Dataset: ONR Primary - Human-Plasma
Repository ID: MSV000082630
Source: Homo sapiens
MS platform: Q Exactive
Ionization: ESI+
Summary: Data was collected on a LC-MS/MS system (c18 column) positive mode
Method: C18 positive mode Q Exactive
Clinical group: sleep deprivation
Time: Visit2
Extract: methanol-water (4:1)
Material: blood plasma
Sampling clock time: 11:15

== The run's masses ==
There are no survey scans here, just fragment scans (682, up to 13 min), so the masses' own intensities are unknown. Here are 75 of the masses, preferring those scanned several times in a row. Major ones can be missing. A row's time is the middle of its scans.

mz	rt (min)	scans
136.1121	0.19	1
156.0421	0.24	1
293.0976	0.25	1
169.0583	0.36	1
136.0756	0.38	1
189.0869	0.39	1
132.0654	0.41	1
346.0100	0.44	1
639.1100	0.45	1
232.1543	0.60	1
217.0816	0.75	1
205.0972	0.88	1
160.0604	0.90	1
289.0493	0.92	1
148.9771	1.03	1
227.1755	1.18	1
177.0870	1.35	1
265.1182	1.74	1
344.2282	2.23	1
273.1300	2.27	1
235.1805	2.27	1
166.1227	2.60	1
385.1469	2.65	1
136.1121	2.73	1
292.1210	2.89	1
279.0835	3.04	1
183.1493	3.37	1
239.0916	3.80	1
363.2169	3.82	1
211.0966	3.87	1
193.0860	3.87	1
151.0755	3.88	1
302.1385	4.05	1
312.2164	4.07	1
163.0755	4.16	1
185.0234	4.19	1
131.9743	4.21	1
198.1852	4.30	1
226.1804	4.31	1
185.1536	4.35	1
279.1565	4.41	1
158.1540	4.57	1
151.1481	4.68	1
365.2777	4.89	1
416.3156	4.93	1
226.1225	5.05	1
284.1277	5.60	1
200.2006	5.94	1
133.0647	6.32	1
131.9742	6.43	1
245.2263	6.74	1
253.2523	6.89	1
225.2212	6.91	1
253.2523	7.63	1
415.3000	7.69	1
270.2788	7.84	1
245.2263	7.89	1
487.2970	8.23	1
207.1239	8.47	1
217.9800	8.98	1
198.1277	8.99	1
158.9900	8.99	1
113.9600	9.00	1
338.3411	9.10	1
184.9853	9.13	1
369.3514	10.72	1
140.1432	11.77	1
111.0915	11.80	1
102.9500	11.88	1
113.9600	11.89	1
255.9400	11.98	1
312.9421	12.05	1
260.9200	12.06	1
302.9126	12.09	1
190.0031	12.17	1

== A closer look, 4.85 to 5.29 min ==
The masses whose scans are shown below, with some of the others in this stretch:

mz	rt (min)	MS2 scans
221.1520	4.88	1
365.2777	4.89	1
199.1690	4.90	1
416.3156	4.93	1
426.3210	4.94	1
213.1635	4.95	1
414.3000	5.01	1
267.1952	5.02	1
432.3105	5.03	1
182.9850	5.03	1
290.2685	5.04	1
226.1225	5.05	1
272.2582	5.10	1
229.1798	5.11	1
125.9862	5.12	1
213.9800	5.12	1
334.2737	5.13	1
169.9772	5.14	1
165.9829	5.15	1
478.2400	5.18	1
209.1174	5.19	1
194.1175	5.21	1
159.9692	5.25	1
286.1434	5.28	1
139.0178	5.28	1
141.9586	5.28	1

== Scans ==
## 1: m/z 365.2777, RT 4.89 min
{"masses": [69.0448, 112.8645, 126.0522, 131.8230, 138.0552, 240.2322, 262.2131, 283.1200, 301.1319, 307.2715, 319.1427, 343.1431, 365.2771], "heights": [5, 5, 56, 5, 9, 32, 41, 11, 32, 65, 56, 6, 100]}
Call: [M+Na]+ of C19H38N2O3; probably Lauramidopropyl betaine, CCCCCCCCCCCC(=O)NCCC[N+](C)(C)CC(=O)[O-] or a near isomer. Estimated probability 0.89. Class: Carboxylic acids and derivatives.
Peak formulas, by exact mass:
  365.2771 C19H38N2NaO3+ (precursor)
  307.2715 C17H36N2NaO+
  262.2131 C15H29NNaO+
  240.2322 C15H30NO+
  138.0552 C7H8NO2+
  126.0522 C4H9NNaO2+
  69.0448 C3H5N2+

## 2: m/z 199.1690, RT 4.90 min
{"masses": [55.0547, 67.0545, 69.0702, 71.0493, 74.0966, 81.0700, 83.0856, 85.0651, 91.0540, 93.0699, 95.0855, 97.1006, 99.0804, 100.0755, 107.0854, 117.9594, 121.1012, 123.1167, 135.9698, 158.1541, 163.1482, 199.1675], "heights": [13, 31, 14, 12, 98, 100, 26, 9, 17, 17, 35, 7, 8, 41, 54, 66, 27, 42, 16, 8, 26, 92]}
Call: Losses from the precursor: 2 H2O to 163.1482. Fragments with one fitting formula: 158.1541 C9H20NO+, 123.1167 C9H15+, 99.0804 C6H11O+, 97.1006 C7H13+, 95.0855 C7H11+, 85.0651 C5H9O+, 83.0856 C6H11+, 81.0700 C6H9+, 71.0493 C4H7O+, 69.0702 C5H9+, 67.0545 C5H7+, 55.0547 C4H7+. Formula: undetermined. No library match.

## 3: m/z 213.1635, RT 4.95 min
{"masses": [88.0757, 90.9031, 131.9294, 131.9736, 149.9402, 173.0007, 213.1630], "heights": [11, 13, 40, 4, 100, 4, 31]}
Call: Tentative composition C16H21+. May be an in-source fragment. Some main peaks are unassigned, so the spectrum may be mixed.

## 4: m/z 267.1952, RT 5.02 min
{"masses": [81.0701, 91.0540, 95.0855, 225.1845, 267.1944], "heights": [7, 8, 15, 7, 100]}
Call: Likely formula C16H26O3 ([M+H]+, ion C16H27O3+). Estimated probability 0.77.
Peak formulas, by exact mass:
  267.1944 C16H27O3+ (precursor)
  225.1845 C14H25O2+
  95.0855 C7H11+
  91.0540 C7H7+
  81.0701 C6H9+
Ranked candidates for C16H26O3 [M+H]+:
  CC(CO)C1CCC(C)C2CCC3(C)C=CC12OO3 7%
  ethyl (4E)-2-acetyl-5,8-dimethyldeca-4,9-dienoate, C=CC(C)CCC(C)=CCC(C(C)=O)C(=O)OCC 4%
  Malfilanol B, COC(=O)C1=CC2CC(C)(C)CCC(C)(O)C2CC1 3%
  none of these 86%

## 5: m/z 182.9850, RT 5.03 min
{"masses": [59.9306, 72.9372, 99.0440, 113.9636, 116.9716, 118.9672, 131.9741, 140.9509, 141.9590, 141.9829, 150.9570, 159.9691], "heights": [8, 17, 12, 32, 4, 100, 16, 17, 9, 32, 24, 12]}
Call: Likely inorganic or metal-containing ion. Estimated probability 0.80.

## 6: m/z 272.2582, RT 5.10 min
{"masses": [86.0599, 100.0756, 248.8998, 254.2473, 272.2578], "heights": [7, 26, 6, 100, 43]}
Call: Likely formula C16H33NO2 ([M+H]+, ion C16H34NO2+). Estimated probability 0.79.
Peak formulas, by exact mass:
  272.2578 C16H34NO2+ (precursor)
  254.2473 C16H32NO+
  100.0756 C5H10NO+
  86.0599 C4H8NO+
Ranked candidates for C16H33NO2 [M+H]+:
  CCCCCCCCCCCCN1CCOC(O)C1 (in silico) 11%
  none of these 89%

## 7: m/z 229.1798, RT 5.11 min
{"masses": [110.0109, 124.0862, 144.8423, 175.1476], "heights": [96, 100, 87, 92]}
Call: Tentative composition C13H25O3+.

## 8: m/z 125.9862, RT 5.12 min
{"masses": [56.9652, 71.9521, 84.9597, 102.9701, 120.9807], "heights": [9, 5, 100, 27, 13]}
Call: Likely calcium adduct ion: CaC3H4NO2+. Estimated probability 0.65.

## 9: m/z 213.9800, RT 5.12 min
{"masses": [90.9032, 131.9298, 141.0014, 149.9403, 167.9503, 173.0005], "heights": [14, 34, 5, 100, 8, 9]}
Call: Likely inorganic or metal-containing ion. Estimated probability 0.80.

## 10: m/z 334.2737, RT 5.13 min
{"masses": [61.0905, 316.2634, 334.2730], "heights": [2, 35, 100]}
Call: Ion formula C21H36NO2+; adduct and structure open. A better scan would help confirm this. Estimated probability 0.97.
Peak formulas, by exact mass:
  334.2730 C21H36NO2+ (precursor)
  316.2634 C21H34NO+

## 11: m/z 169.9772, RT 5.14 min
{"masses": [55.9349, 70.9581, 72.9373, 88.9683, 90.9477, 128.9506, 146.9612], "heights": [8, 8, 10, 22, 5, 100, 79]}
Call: Likely inorganic or metal-containing ion. Estimated probability 0.80.

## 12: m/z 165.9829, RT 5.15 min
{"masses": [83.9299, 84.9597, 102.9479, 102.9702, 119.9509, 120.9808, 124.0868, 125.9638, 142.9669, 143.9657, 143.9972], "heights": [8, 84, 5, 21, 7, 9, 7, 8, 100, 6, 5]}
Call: Likely inorganic or metal-containing ion. Estimated probability 0.80.

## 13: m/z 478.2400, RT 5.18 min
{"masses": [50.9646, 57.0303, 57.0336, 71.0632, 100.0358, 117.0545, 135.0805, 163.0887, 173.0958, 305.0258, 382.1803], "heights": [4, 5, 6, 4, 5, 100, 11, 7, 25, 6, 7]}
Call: Fragments with one fitting formula: 135.0805 C9H11O+, 117.0545 C5H9O3+, 57.0336 C3H5O+. Tentative formulas, best first: C20H36N3O10+ 0.08. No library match.

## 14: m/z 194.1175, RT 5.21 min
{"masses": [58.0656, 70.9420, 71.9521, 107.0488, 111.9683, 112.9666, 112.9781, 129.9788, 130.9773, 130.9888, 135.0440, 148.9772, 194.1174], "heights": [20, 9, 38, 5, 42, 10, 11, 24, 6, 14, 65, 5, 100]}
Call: Likely formula C11H16NO2 ([M]+, ion C11H16NO2+).

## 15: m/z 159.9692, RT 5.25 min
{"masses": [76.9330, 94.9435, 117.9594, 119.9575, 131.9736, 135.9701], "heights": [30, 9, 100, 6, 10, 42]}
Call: Likely inorganic or metal-containing ion. Estimated probability 0.80.

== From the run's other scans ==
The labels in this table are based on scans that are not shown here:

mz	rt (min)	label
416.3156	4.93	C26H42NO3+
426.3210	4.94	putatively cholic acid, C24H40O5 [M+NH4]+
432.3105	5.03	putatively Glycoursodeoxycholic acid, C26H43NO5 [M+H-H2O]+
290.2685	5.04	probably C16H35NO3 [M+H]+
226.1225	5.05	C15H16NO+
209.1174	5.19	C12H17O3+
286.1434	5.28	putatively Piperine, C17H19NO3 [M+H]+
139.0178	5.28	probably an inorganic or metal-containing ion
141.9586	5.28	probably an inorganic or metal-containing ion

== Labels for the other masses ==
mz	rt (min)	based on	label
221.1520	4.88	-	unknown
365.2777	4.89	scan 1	likely Lauramidopropyl betaine or an isomer, C19H38N2O3 [M+Na]+, usually a lab contaminant
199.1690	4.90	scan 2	unknown
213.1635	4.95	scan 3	tentatively C16H21+ (the spectrum may be mixed)
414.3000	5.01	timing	probably [M+H-2H2O]+ of the molecule that gives 432.3105 (putatively Glycoursodeoxycholic acid)
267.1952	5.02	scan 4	probably C16H26O3 [M+H]+
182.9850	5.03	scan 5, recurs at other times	probably an inorganic or metal-containing ion (perhaps background, or a peak's tail)
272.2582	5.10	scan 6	probably C16H33NO2 [M+H]+
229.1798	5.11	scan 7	tentatively C13H25O3+
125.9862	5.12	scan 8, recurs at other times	probably a calcium adduct ion (perhaps background, or a peak's tail)
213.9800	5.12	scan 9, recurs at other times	probably an inorganic or metal-containing ion (perhaps background, or a peak's tail)
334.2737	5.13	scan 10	probably C21H36NO2+
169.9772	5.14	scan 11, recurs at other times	probably an inorganic or metal-containing ion (perhaps background, or a peak's tail)
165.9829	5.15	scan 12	probably an inorganic or metal-containing ion
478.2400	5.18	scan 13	unknown
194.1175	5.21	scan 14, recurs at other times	probably C11H16NO2 [M]+ (perhaps background, or a peak's tail)
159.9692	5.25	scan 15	probably an inorganic or metal-containing ion

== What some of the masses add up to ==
- At 5.03 min, 2 masses probably come from one molecule, putatively Glycoursodeoxycholic acid (C26H43NO5): 432.3105 [M+H-H2O]+ and 414.3000 [M+H-2H2O]+.